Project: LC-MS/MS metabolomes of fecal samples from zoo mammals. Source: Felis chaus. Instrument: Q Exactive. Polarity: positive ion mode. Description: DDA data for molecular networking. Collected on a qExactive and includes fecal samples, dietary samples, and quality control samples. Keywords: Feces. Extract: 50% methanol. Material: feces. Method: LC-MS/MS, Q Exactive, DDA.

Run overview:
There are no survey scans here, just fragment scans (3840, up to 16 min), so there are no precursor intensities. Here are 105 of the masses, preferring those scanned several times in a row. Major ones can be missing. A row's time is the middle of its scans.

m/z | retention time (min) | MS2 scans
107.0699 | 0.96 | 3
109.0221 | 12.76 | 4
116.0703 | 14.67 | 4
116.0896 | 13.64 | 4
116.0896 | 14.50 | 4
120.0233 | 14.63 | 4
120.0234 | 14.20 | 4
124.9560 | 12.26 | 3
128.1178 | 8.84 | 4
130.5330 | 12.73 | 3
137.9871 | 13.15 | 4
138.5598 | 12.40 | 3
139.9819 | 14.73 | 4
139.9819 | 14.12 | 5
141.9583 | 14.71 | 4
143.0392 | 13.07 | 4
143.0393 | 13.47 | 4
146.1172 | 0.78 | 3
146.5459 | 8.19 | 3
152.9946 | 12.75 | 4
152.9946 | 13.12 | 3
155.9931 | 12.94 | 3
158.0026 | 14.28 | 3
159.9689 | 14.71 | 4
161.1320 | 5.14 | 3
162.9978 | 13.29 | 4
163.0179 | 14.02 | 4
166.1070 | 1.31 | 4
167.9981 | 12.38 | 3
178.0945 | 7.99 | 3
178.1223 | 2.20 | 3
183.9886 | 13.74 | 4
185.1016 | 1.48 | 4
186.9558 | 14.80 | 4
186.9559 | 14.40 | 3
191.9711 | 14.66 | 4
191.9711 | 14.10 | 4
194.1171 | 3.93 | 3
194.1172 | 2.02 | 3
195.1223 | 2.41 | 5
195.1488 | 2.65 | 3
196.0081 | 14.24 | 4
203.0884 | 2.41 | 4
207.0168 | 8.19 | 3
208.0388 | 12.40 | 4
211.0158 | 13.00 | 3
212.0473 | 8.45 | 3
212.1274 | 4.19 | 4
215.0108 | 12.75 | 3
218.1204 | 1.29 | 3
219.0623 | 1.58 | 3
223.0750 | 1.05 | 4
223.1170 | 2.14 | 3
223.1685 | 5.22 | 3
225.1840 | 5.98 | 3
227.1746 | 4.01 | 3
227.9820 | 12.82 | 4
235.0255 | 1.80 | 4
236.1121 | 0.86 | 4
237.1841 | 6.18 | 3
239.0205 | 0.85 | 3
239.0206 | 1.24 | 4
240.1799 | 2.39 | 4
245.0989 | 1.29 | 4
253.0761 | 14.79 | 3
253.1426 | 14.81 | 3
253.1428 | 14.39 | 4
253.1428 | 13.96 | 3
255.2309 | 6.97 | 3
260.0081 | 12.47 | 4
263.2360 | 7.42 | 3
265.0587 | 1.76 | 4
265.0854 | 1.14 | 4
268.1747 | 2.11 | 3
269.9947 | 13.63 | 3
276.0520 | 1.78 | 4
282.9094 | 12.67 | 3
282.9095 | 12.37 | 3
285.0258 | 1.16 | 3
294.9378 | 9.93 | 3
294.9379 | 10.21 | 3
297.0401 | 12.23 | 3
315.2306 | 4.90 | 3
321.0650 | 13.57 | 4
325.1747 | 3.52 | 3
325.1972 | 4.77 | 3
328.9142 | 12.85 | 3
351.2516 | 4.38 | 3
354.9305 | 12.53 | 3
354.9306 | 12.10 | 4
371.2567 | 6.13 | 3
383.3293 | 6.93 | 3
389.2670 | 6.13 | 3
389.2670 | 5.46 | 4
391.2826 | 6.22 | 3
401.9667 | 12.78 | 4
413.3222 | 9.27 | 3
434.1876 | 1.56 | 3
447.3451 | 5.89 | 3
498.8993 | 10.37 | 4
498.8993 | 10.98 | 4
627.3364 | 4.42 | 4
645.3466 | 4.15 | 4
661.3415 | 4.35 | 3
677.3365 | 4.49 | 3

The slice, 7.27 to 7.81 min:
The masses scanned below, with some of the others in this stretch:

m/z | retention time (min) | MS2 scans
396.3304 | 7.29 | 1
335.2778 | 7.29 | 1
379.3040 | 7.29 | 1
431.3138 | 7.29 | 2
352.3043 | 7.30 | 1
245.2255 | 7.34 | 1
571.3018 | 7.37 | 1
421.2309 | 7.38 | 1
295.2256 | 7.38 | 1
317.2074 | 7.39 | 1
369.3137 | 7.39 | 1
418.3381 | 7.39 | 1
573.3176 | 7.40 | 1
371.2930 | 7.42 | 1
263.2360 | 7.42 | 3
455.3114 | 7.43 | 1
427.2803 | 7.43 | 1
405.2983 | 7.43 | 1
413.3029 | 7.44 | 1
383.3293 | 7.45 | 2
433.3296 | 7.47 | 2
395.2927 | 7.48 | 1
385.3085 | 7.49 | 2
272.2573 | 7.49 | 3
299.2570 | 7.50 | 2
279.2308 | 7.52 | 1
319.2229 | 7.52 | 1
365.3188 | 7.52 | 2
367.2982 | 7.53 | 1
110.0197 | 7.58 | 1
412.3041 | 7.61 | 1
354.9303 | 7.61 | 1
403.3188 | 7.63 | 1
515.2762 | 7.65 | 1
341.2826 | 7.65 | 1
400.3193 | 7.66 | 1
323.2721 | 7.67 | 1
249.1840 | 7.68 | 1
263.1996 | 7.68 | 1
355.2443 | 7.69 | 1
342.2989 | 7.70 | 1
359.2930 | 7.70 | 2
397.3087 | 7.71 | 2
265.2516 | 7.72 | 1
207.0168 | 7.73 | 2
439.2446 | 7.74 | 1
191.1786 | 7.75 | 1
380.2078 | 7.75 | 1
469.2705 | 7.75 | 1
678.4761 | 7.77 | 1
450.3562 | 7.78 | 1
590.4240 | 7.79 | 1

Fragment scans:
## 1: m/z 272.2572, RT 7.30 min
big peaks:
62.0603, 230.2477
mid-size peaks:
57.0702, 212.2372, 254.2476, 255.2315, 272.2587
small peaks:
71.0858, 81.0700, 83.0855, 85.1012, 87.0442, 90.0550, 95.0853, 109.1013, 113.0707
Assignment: Level 3: NAE 14:0 | C16H33NO2 | [M+H]+.
Peak formulas, by exact mass: 272.2587: C16H34NO2+ precursor | 255.2315: C16H31O2+ (loss of NH3) | 254.2476: C16H32NO+ (loss of H2O) | 230.2477: C14H32NO+ (loss of C2H2O) | 212.2372: C14H30N+ (loss of C2H4O2) | 109.1013: C8H13+ | 95.0853: C7H11+ | 87.0442: C4H7O2+ (loss of C12H27N) | 81.0700: C6H9+ | 71.0858: C5H11+ | 62.0603: C2H8NO+ | 57.0702: C4H9+

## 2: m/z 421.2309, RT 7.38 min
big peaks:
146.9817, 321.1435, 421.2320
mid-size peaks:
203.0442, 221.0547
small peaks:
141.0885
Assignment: Likely formula C18H39O7P ([M+Na]+, ion C18H39NaO7P+). Estimated probability 1.00. Likely class: Organic phosphoric acids and derivatives.
Peak formulas, by exact mass: 421.2320: C18H39NaO7P+ precursor | 321.1435: C12H27NaO6P+ (loss of C6H12O) | 221.0547: C6H15NaO5P+ | 203.0442: C6H13NaO4P+ | 146.9817: C2H5NaO4P+
Structure candidates for C18H39O7P [M+Na]+, most likely first: Tri(butoxyethyl)phosphate, CCCCOCCOP(=O)(OCCOCCCC)OCCOCCCC 17% | other 83%

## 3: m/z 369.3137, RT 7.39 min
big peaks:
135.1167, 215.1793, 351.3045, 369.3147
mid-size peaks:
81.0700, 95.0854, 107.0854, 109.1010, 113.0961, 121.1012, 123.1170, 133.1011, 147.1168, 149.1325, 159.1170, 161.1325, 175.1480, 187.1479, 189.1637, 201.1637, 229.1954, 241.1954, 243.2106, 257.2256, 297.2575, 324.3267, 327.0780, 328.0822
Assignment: Composition C26H41O+; not identified further. Estimated probability 1.00. Likely class: Steroids and steroid derivatives.
Peak formulas, by exact mass: 369.3147: C26H41O+ precursor | 351.3045: C26H39+ (loss of H2O) | 297.2575: C22H33+ (loss of C4H8O) | 257.2256: C19H29+ (loss of C7H12O) | 243.2106: C18H27+ (loss of C8H14O) | 241.1954: C18H25+ (loss of C8H16O) | 229.1954: C17H25+ (loss of C9H16O) | 215.1793: C16H23+ (loss of C10H18O) | 201.1637: C15H21+ (loss of C11H20O) | 189.1637: C14H21+ (loss of C12H20O) | 187.1479: C14H19+ (loss of C12H22O) | 175.1480: C13H19+ (loss of C13H22O) | 161.1325: C12H17+ | 159.1170: C12H15+ | 149.1325: C11H17+ | 147.1168: C11H15+ | 135.1167: C10H15+ | 133.1011: C10H13+ | 123.1170: C9H15+ | 121.1012: C9H13+ | 113.0961: C7H13O+ | 109.1010: C8H13+ | 107.0854: C8H11+ | 95.0854: C7H11+ | 81.0700: C6H9+

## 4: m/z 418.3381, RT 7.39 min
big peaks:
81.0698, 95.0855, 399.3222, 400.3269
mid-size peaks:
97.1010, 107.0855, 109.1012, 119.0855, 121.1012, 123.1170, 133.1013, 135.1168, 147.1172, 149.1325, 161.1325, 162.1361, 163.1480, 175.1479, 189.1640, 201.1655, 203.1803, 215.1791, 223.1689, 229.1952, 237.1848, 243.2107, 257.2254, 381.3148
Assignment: Composition C27H45O3+; not identified further. Estimated probability 0.98. Likely class: Steroids and steroid derivatives. The selected precursor is its M+1 isotope peak.

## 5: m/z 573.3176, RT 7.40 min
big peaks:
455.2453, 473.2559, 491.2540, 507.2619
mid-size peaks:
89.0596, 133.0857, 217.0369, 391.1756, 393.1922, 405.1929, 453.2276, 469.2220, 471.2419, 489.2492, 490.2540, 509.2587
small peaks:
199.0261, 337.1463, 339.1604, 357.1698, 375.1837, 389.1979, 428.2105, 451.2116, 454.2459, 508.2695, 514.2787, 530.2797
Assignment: Low-mass fragments fit 133.0857 C6H13O3+, 89.0596 C4H9O2+. Commonly read as 89.0596 (polyethylene glycol unit), though other structures fit.

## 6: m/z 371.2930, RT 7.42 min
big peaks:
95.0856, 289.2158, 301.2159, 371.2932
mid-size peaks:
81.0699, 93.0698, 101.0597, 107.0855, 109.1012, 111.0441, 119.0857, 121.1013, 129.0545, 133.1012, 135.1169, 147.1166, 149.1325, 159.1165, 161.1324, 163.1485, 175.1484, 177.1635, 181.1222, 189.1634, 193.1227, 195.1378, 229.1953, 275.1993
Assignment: Likely formula C25H42O4 ([M+H-2H2O]+, ion C25H39O2+). Estimated probability 0.76. Likely class: Steroids and steroid derivatives.
Peak formulas, by exact mass: 371.2932: C25H39O2+ precursor | 301.2159: C20H29O2+ (loss of C5H10) | 289.2158: C19H29O2+ (loss of C6H10) | 229.1953: C17H25+ (loss of C8H14O2) | 195.1378: C12H19O2+ (loss of C13H20) | 193.1227: C12H17O2+ (loss of C13H22) | 189.1634: C14H21+ (loss of C11H18O2) | 181.1222: C11H17O2+ (loss of C14H22) | 177.1635: C13H21+ (loss of C12H18O2) | 175.1484: C13H19+ (loss of C12H20O2) | 163.1485: C12H19+ | 161.1324: C12H17+ | 159.1165: C12H15+ | 149.1325: C11H17+ | 147.1166: C11H15+ | 135.1169: C10H15+ | 133.1012: C10H13+ | 121.1013: C9H13+ | 119.0857: C9H11+ | 111.0441: C6H7O2+ | 109.1012: C8H13+ | 107.0855: C8H11+ | 101.0597: C5H9O2+ | 95.0856: C7H11+ | 93.0698: C7H9+ | 81.0699: C6H9+
Structure candidates for C25H42O4 [M+H-2H2O]+, most likely first: CC(CCC(=O)O)C1CCC2C3C(O)C(C)C4CC(O)CCC4(C)C3CCC12C 6% | CC(CCC(=O)O)C1CCC2C3C(O)CC4CC(O)CC(C)C4(C)C3CCC12C 4% | other 90%

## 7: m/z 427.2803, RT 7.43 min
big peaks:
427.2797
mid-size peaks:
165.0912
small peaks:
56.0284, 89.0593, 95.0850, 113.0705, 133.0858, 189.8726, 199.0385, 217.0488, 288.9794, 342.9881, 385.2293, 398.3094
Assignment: methyl (3alpha)-3-hydroxy-12-oxocholan-24-oate, COC(=O)CCC(C)C1CCC2C3CCC4CC(O)CCC4(C)C3CC(=O)C12C or a close isomer (C25H40O4, [M+Na]+). Estimated probability 0.91. Likely class: Steroids and steroid derivatives. This ion alone may not settle the call.
Peak formulas, by exact mass: 427.2797: C25H40NaO4+ precursor | 165.0912: C10H13O2+ | 95.0850: C7H11+

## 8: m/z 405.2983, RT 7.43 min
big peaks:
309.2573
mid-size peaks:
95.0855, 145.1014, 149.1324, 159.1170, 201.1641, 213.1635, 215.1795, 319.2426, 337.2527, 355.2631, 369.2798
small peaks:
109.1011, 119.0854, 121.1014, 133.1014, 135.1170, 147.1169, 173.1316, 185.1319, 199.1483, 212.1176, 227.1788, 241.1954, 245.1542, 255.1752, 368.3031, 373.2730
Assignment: Appears at about the same time as scan 7, and together they fit one molecule, C25H40O4, as [M+Na]+ there and [M+H]+ here. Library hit: methyl (3alpha)-3-hydroxy-12-oxocholan-24-oate; C25H40O4; [M+H]+; CC12C(=O)CC3C(CCC4CC(O)CCC43C)C1CCC2C(C)CCC(=O)OC. Belongs to Lipids and lipid-like molecules / Steroids and steroid derivatives.
Peak formulas, by exact mass: 373.2730: C24H37O3+ (loss of CH4O) | 369.2798: C25H37O2+ (loss of 2 H2O) | 355.2631: C24H35O2+ | 337.2527: C24H33O+ | 319.2426: C24H31+ | 309.2573: C23H33+ | 245.1542: C16H21O2+ (loss of C9H20O2) | 241.1954: C18H25+ (loss of C7H16O4) | 227.1788: C17H23+ (loss of C8H18O4) | 215.1795: C16H23+ (loss of C9H18O4) | 213.1635: C16H21+ (loss of C9H20O4) | 201.1641: C15H21+ | 199.1483: C15H19+ | 185.1319: C14H17+ | 173.1316: C13H17+ | 159.1170: C12H15+ | 149.1324: C11H17+ | 147.1169: C11H15+ | 145.1014: C11H13+ | 135.1170: C10H15+ | 133.1014: C10H13+ | 121.1014: C9H13+ | 119.0854: C9H11+ | 109.1011: C8H13+ | 95.0855: C7H11+

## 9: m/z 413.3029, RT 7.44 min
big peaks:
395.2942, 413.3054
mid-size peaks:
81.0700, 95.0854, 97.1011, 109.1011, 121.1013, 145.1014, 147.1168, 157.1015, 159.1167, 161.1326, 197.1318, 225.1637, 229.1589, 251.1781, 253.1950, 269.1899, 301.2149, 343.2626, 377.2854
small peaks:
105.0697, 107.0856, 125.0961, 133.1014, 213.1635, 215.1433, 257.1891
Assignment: Composition C27H41O3+; not identified further. Estimated probability 1.00. Likely class: Steroids and steroid derivatives.
Peak formulas, by exact mass: 413.3054: C27H41O3+ precursor | 395.2942: C27H39O2+ (loss of H2O) | 343.2626: C23H35O2+ (loss of C4H6O) | 269.1899: C19H25O+ (loss of C8H16O2) | 257.1891: C18H25O+ (loss of C9H16O2) | 253.1950: C19H25+ (loss of C8H16O3) | 229.1589: C16H21O+ (loss of C11H20O2) | 225.1637: C17H21+ (loss of C10H20O3) | 215.1433: C15H19O+ (loss of C12H22O2) | 213.1635: C16H21+ | 197.1318: C15H17+ | 161.1326: C12H17+ | 159.1167: C12H15+ | 157.1015: C12H13+ | 147.1168: C11H15+ | 145.1014: C11H13+ | 133.1014: C10H13+ | 125.0961: C8H13O+ | 121.1013: C9H13+ | 109.1011: C8H13+ | 107.0856: C8H11+ | 105.0697: C8H9+ | 97.1011: C7H13+ | 95.0854: C7H11+ | 81.0700: C6H9+

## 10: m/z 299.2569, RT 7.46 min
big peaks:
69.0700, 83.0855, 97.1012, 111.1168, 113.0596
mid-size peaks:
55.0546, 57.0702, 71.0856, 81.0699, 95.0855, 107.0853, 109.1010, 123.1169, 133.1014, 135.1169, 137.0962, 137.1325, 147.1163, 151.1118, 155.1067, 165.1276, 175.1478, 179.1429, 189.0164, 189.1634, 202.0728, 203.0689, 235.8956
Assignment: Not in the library, but it fragments like FA 16:1 offset by +44.0262 = +C2H4O. That gives C18H34O3 ([M+H]+). The formula is firmer than the structure.
Peak formulas, by exact mass: 155.1067: C9H15O2+ (loss of C9H20O) | 151.1118: C10H15O+ | 137.1325: C10H17+ (loss of C8H18O3) | 137.0962: C9H13O+ | 135.1169: C10H15+ | 123.1169: C9H15+ (loss of C9H20O3) | 113.0596: C6H9O2+ (loss of C12H26O) | 111.1168: C8H15+ (loss of C10H20O3) | 109.1010: C8H13+ (loss of C10H22O3) | 107.0853: C8H11+ | 97.1012: C7H13+ | 95.0855: C7H11+ | 83.0855: C6H11+ | 81.0699: C6H9+ | 71.0856: C5H11+ | 69.0700: C5H9+ | 57.0702: C4H9+ | 55.0546: C4H7+

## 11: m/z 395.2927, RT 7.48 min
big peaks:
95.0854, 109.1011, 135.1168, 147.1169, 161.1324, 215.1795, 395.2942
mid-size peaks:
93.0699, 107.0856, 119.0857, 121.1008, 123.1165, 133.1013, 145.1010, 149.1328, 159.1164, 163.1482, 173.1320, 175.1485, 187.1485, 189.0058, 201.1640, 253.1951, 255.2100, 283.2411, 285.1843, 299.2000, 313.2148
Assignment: Ion formula probably C27H39O2+. Estimated probability 0.70.
Peak formulas, by exact mass: 395.2942: C27H39O2+ precursor | 299.2000: C20H27O2+ (loss of C7H12) | 285.1843: C19H25O2+ (loss of C8H14) | 283.2411: C21H31+ (loss of C6H8O2) | 255.2100: C19H27+ (loss of C8H12O2) | 253.1951: C19H25+ (loss of C8H14O2) | 215.1795: C16H23+ (loss of C11H16O2) | 201.1640: C15H21+ (loss of C12H18O2) | 187.1485: C14H19+ | 175.1485: C13H19+ | 173.1320: C13H17+ | 163.1482: C12H19+ | 161.1324: C12H17+ | 159.1164: C12H15+ | 149.1328: C11H17+ | 147.1169: C11H15+ | 145.1010: C11H13+ | 135.1168: C10H15+ | 133.1013: C10H13+ | 123.1165: C9H15+ | 121.1008: C9H13+ | 119.0857: C9H11+ | 109.1011: C8H13+ | 107.0856: C8H11+ | 95.0854: C7H11+ | 93.0699: C7H9+

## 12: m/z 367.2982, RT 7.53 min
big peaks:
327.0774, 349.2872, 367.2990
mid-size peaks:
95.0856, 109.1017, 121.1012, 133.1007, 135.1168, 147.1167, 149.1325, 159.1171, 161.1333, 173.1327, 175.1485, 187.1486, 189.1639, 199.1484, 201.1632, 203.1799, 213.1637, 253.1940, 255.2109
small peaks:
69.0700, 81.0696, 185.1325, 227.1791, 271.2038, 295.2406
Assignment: Composition C26H39O+; not identified further. Estimated probability 0.96. Likely class: Steroids and steroid derivatives.
Peak formulas, by exact mass: 367.2990: C26H39O+ precursor | 255.2109: C19H27+ (loss of C7H12O) | 253.1940: C19H25+ (loss of C7H14O) | 227.1791: C17H23+ (loss of C9H16O) | 213.1637: C16H21+ (loss of C10H18O) | 203.1799: C15H23+ (loss of C11H16O) | 201.1632: C15H21+ (loss of C11H18O) | 199.1484: C15H19+ (loss of C11H20O) | 189.1639: C14H21+ (loss of C12H18O) | 187.1486: C14H19+ (loss of C12H20O) | 185.1325: C14H17+ (loss of C12H22O) | 175.1485: C13H19+ (loss of C13H20O) | 173.1327: C13H17+ (loss of C13H22O) | 161.1333: C12H17+ | 159.1171: C12H15+ | 149.1325: C11H17+ | 147.1167: C11H15+ | 135.1168: C10H15+ | 133.1007: C10H13+ | 121.1012: C9H13+ | 109.1017: C8H13+ | 95.0856: C7H11+ | 81.0696: C6H9+ | 69.0700: C5H9+

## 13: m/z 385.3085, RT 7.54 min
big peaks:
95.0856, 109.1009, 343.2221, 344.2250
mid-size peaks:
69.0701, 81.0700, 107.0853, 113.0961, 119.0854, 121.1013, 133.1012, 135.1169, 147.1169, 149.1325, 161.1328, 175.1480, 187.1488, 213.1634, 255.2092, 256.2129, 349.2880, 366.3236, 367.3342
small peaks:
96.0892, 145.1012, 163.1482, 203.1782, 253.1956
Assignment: Composition C26H41O2+; not identified further. Estimated probability 0.98.
Peak formulas, by exact mass: 349.2880: C26H37+ (loss of 2 H2O) | 253.1956: C19H25+ (loss of C7H16O2) | 213.1634: C16H21+ (loss of C10H20O2) | 187.1488: C14H19+ (loss of C12H22O2) | 175.1480: C13H19+ | 163.1482: C12H19+ | 161.1328: C12H17+ | 149.1325: C11H17+ | 147.1169: C11H15+ | 145.1012: C11H13+ | 135.1169: C10H15+ | 133.1012: C10H13+ | 121.1013: C9H13+ | 119.0854: C9H11+ | 113.0961: C7H13O+ | 109.1009: C8H13+ | 107.0853: C8H11+ | 95.0856: C7H11+ | 81.0700: C6H9+ | 69.0701: C5H9+

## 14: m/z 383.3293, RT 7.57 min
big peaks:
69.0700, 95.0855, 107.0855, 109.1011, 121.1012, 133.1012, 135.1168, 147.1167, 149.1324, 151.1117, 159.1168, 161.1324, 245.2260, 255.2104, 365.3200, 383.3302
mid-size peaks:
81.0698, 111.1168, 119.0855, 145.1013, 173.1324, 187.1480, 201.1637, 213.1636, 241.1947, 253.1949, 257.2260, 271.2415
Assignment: Composition C27H43O+; not identified further. Estimated probability 1.00. Likely class: Steroids and steroid derivatives.
Peak formulas, by exact mass: 383.3302: C27H43O+ precursor | 365.3200: C27H41+ (loss of H2O) | 271.2415: C20H31+ (loss of C7H12O) | 257.2260: C19H29+ (loss of C8H14O) | 255.2104: C19H27+ (loss of C8H16O) | 253.1949: C19H25+ (loss of C8H18O) | 245.2260: C18H29+ (loss of C9H14O) | 241.1947: C18H25+ (loss of C9H18O) | 213.1636: C16H21+ (loss of C11H22O) | 201.1637: C15H21+ (loss of C12H22O) | 187.1480: C14H19+ (loss of C13H24O) | 173.1324: C13H17+ | 161.1324: C12H17+ | 159.1168: C12H15+ | 151.1117: C10H15O+ | 149.1324: C11H17+ | 147.1167: C11H15+ | 145.1013: C11H13+ | 135.1168: C10H15+ | 133.1012: C10H13+ | 121.1012: C9H13+ | 119.0855: C9H11+ | 111.1168: C8H15+ | 109.1011: C8H13+ | 107.0855: C8H11+ | 95.0855: C7H11+ | 81.0698: C6H9+ | 69.0700: C5H9+

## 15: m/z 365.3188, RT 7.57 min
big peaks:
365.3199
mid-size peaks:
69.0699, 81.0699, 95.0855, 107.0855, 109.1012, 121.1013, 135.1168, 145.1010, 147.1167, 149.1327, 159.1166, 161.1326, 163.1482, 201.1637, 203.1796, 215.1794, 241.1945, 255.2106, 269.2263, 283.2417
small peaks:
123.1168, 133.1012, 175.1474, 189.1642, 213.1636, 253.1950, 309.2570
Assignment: Composition C27H41+; not identified further. Estimated probability 0.99. Likely class: Steroids and steroid derivatives.
Peak formulas, by exact mass: 365.3199: C27H41+ precursor | 309.2570: C23H33+ (loss of C4H8) | 283.2417: C21H31+ (loss of C6H10) | 269.2263: C20H29+ (loss of C7H12) | 255.2106: C19H27+ (loss of C8H14) | 253.1950: C19H25+ (loss of C8H16) | 241.1945: C18H25+ (loss of C9H16) | 215.1794: C16H23+ (loss of C11H18) | 213.1636: C16H21+ (loss of C11H20) | 203.1796: C15H23+ (loss of C12H18) | 201.1637: C15H21+ (loss of C12H20) | 189.1642: C14H21+ (loss of C13H20) | 175.1474: C13H19+ (loss of C14H22) | 163.1482: C12H19+ | 161.1326: C12H17+ | 159.1166: C12H15+ | 149.1327: C11H17+ | 147.1167: C11H15+ | 145.1010: C11H13+ | 135.1168: C10H15+ | 133.1012: C10H13+ | 123.1168: C9H15+ | 121.1013: C9H13+ | 109.1012: C8H13+ | 107.0855: C8H11+ | 95.0855: C7H11+ | 81.0699: C6H9+ | 69.0699: C5H9+

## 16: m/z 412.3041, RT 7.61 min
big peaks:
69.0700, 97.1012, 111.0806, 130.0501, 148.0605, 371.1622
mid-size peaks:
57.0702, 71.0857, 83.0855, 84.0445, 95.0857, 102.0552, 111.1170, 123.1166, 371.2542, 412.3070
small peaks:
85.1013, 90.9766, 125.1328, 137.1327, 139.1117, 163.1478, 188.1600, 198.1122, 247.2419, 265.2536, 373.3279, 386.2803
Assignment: Likely formula C23H41NO5 ([M+H]+, ion C23H42NO5+). Estimated probability 0.82. Likely class: Carboxylic acids and derivatives.
Peak formulas, by exact mass: 412.3070: C23H42NO5+ precursor | 247.2419: C18H31+ (loss of C5H11NO5) | 198.1122: C10H16NO3+ | 163.1478: C12H19+ | 148.0605: C5H10NO4+ | 139.1117: C9H15O+ | 137.1327: C10H17+ | 130.0501: C5H8NO3+ | 125.1328: C9H17+ | 123.1166: C9H15+ | 111.1170: C8H15+ | 111.0806: C7H11O+ | 102.0552: C4H8NO2+ | 97.1012: C7H13+ | 95.0857: C7H11+ | 85.1013: C6H13+ | 84.0445: C4H6NO+ | 83.0855: C6H11+ | 71.0857: C5H11+ | 69.0700: C5H9+ | 57.0702: C4H9+

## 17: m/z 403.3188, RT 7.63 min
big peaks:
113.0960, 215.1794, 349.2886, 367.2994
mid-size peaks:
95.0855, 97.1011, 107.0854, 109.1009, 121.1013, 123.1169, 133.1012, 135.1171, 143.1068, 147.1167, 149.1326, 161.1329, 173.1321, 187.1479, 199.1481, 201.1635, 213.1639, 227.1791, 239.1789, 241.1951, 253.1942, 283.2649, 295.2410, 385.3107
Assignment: Composition C26H43O3+; not identified further. Estimated probability 1.00. Likely class: Steroids and steroid derivatives.
Peak formulas, by exact mass: 385.3107: C26H41O2+ (loss of H2O) | 367.2994: C26H39O+ (loss of 2 H2O) | 349.2886: C26H37+ (loss of 3 H2O) | 241.1951: C18H25+ (loss of C8H18O3) | 227.1791: C17H23+ (loss of C9H20O3) | 215.1794: C16H23+ (loss of C10H20O3) | 213.1639: C16H21+ (loss of C10H22O3) | 201.1635: C15H21+ | 199.1481: C15H19+ | 187.1479: C14H19+ | 173.1321: C13H17+ | 161.1329: C12H17+ | 149.1326: C11H17+ | 147.1167: C11H15+ | 143.1068: C8H15O2+ | 135.1171: C10H15+ | 133.1012: C10H13+ | 123.1169: C9H15+ | 121.1013: C9H13+ | 113.0960: C7H13O+ | 109.1009: C8H13+ | 107.0854: C8H11+ | 97.1011: C7H13+ | 95.0855: C7H11+

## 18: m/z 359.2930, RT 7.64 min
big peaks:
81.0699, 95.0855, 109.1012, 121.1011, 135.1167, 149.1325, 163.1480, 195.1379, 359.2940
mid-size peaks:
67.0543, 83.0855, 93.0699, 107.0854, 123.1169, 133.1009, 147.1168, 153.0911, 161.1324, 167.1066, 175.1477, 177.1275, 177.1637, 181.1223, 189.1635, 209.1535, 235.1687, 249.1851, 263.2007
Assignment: Composition C24H39O2+; not identified further. Estimated probability 1.00. Likely class: Steroids and steroid derivatives.
Peak formulas, by exact mass: 359.2940: C24H39O2+ precursor | 263.2007: C17H27O2+ (loss of C7H12) | 249.1851: C16H25O2+ (loss of C8H14) | 235.1687: C15H23O2+ (loss of C9H16) | 209.1535: C13H21O2+ (loss of C11H18) | 195.1379: C12H19O2+ (loss of C12H20) | 189.1635: C14H21+ (loss of C10H18O2) | 181.1223: C11H17O2+ (loss of C13H22) | 177.1637: C13H21+ (loss of C11H18O2) | 177.1275: C12H17O+ (loss of C12H22O) | 175.1477: C13H19+ (loss of C11H20O2) | 167.1066: C10H15O2+ (loss of C14H24) | 163.1480: C12H19+ (loss of C12H20O2) | 161.1324: C12H17+ (loss of C12H22O2) | 153.0911: C9H13O2+ | 149.1325: C11H17+ | 147.1168: C11H15+ | 135.1167: C10H15+ | 133.1009: C10H13+ | 123.1169: C9H15+ | 121.1011: C9H13+ | 109.1012: C8H13+ | 107.0854: C8H11+ | 95.0855: C7H11+ | 93.0699: C7H9+ | 83.0855: C6H11+ | 81.0699: C6H9+ | 67.0543: C5H7+

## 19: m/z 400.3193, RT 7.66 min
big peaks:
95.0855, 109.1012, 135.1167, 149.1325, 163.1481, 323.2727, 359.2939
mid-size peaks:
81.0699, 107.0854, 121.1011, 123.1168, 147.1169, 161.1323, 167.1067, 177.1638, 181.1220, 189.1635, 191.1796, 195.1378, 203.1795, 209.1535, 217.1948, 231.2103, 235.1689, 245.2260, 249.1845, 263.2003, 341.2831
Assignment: Composition C26H42NO2+; not identified further. Estimated probability 0.97. Likely class: Steroids and steroid derivatives.
Peak formulas, by exact mass: 359.2939: C24H39O2+ (loss of C2H3N) | 341.2831: C24H37O+ (loss of C2H5NO) | 323.2727: C24H35+ (loss of C2H7NO2) | 263.2003: C17H27O2+ (loss of C9H15N) | 249.1845: C16H25O2+ (loss of C10H17N) | 245.2260: C18H29+ (loss of C8H13NO2) | 235.1689: C15H23O2+ (loss of C11H19N) | 231.2103: C17H27+ (loss of C9H15NO2) | 217.1948: C16H25+ (loss of C10H17NO2) | 209.1535: C13H21O2+ (loss of C13H21N) | 203.1795: C15H23+ (loss of C11H19NO2) | 195.1378: C12H19O2+ | 191.1796: C14H23+ | 189.1635: C14H21+ | 181.1220: C11H17O2+ | 177.1638: C13H21+ | 167.1067: C10H15O2+ | 163.1481: C12H19+ | 161.1323: C12H17+ | 149.1325: C11H17+ | 147.1169: C11H15+ | 135.1167: C10H15+ | 123.1168: C9H15+ | 121.1011: C9H13+ | 109.1012: C8H13+ | 107.0854: C8H11+ | 95.0855: C7H11+ | 81.0699: C6H9+

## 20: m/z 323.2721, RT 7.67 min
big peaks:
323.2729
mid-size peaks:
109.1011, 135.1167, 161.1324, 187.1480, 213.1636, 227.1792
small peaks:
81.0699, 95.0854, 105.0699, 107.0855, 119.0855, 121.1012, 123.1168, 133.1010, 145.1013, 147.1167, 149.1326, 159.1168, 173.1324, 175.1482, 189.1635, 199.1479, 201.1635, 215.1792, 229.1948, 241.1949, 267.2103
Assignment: Composition C24H35+; not identified further. Estimated probability 0.94.
Peak formulas, by exact mass: 323.2729: C24H35+ precursor | 267.2103: C20H27+ (loss of C4H8) | 241.1949: C18H25+ (loss of C6H10) | 229.1948: C17H25+ (loss of C7H10) | 227.1792: C17H23+ (loss of C7H12) | 215.1792: C16H23+ (loss of C8H12) | 213.1636: C16H21+ (loss of C8H14) | 201.1635: C15H21+ (loss of C9H14) | 199.1479: C15H19+ (loss of C9H16) | 189.1635: C14H21+ (loss of C10H14) | 187.1480: C14H19+ (loss of C10H16) | 175.1482: C13H19+ (loss of C11H16) | 173.1324: C13H17+ (loss of C11H18) | 161.1324: C12H17+ (loss of C12H18) | 159.1168: C12H15+ (loss of C12H20) | 149.1326: C11H17+ (loss of C13H18) | 147.1167: C11H15+ (loss of C13H20) | 145.1013: C11H13+ (loss of C13H22) | 135.1167: C10H15+ (loss of C14H20) | 133.1010: C10H13+ (loss of C14H22) | 123.1168: C9H15+ | 121.1012: C9H13+ | 119.0855: C9H11+ | 109.1011: C8H13+ | 107.0855: C8H11+ | 105.0699: C8H9+ | 95.0854: C7H11+ | 81.0699: C6H9+

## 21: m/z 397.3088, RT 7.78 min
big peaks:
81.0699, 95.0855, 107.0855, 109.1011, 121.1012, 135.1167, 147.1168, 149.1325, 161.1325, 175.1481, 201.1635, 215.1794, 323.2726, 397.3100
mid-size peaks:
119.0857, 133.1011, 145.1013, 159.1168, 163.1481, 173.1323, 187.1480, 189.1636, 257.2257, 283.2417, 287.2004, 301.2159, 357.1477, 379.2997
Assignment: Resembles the [M+H-2H2O]+ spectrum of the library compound (CC(CCC(O)C(C)C(=O)O)C1CCC2C3C(O)CC4CC(O)CCC4(C)C3CCC12C, m/z 415.3207); the precursor differs by -H2O. That gives C27H41O2+. The formula is firmer than the structure.
Peak formulas, by exact mass: 397.3100: C27H41O2+ precursor | 379.2997: C27H39O+ (loss of H2O) | 323.2726: C24H35+ (loss of C3H6O2) | 283.2417: C21H31+ (loss of C6H10O2) | 257.2257: C19H29+ (loss of C8H12O2) | 215.1794: C16H23+ (loss of C11H18O2) | 201.1635: C15H21+ (loss of C12H20O2) | 189.1636: C14H21+ | 187.1480: C14H19+ | 175.1481: C13H19+ | 173.1323: C13H17+ | 163.1481: C12H19+ | 161.1325: C12H17+ | 159.1168: C12H15+ | 149.1325: C11H17+ | 147.1168: C11H15+ | 145.1013: C11H13+ | 135.1167: C10H15+ | 133.1011: C10H13+ | 121.1012: C9H13+ | 119.0857: C9H11+ | 109.1011: C8H13+ | 107.0855: C8H11+ | 95.0855: C7H11+

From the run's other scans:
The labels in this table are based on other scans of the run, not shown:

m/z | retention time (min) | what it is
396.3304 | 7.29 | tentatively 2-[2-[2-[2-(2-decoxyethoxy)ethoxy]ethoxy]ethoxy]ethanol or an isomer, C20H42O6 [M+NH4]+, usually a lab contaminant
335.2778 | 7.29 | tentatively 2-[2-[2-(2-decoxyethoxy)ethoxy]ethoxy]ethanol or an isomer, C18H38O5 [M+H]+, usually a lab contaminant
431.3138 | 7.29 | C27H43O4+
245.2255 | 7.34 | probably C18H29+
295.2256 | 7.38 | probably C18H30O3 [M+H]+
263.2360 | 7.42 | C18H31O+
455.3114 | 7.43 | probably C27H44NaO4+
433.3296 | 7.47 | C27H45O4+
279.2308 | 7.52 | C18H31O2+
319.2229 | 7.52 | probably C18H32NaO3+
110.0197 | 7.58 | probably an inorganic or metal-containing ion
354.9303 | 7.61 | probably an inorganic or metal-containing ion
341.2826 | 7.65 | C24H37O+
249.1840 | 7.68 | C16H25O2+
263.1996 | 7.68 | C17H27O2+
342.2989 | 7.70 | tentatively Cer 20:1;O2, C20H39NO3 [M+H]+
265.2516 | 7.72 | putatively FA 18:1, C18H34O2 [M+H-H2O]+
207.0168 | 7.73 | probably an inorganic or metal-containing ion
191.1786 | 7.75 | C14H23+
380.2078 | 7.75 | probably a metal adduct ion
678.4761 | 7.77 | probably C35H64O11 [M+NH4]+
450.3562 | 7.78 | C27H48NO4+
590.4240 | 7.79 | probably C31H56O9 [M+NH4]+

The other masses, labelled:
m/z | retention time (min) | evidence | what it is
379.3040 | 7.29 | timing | probably [M+H]+ of the molecule that gives 396.3304 (C20H42O6), usually a lab contaminant
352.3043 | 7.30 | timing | probably [M+NH4]+ of the molecule that gives 335.2778 (C18H38O5), usually a lab contaminant
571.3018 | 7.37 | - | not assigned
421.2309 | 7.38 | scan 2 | probably C18H39O7P [M+Na]+
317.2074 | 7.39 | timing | probably [M+Na]+ of the molecule that gives 295.2256 (C18H30O3)
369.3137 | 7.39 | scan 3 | C26H41O+
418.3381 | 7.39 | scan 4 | perhaps an isotope peak of C27H45O3+
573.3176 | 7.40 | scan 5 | not assigned
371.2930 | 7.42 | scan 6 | probably C25H42O4 [M+H-2H2O]+
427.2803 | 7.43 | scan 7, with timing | probably [M+Na]+ of the molecule that gives 405.2983 (C25H40O4)
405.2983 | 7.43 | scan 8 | putatively methyl (3alpha)-3-hydroxy-12-oxocholan-24-oate, C25H40O4 [M+H]+
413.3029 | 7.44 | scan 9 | C27H41O3+
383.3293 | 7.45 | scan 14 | C27H43O+
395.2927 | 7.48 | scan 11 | tentatively C27H39O2+
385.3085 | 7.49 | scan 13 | C26H41O2+
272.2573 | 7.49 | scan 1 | NAE 14:0, C16H33NO2 [M+H]+
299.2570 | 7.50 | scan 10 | probably C18H34O3 [M+H]+
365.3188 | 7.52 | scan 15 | C27H41+
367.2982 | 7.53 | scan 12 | C26H39O+
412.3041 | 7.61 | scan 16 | probably C23H41NO5 [M+H]+
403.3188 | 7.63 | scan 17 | C26H43O3+
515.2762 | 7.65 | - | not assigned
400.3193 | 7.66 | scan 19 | C26H42NO2+
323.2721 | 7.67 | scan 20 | C24H35+
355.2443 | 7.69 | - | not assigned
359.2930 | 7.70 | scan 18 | C24H39O2+
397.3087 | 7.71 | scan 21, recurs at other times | C27H41O2+ (perhaps background, or a peak's tail)
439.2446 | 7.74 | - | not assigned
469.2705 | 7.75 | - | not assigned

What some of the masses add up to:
- At 7.29 min, 2 masses probably come from one molecule, tentatively 2-[2-[2-[2-(2-decoxyethoxy)ethoxy]ethoxy]ethoxy]ethanol or an isomer (C20H42O6), usually a lab contaminant: 396.3304 [M+NH4]+ and 379.3040 [M+H]+.
- At 7.29 min, 2 masses probably come from one molecule, tentatively 2-[2-[2-(2-decoxyethoxy)ethoxy]ethoxy]ethanol or an isomer (C18H38O5), usually a lab contaminant: 335.2778 [M+H]+ and 352.3043 [M+NH4]+.
- At 7.38 min, 2 masses probably come from one molecule, C18H30O3: 295.2256 [M+H]+ and 317.2074 [M+Na]+.
- At 7.43 min, 2 masses probably come from one molecule, putatively methyl (3alpha)-3-hydroxy-12-oxocholan-24-oate (C25H40O4): 405.2983 [M+H]+ and 427.2803 [M+Na]+.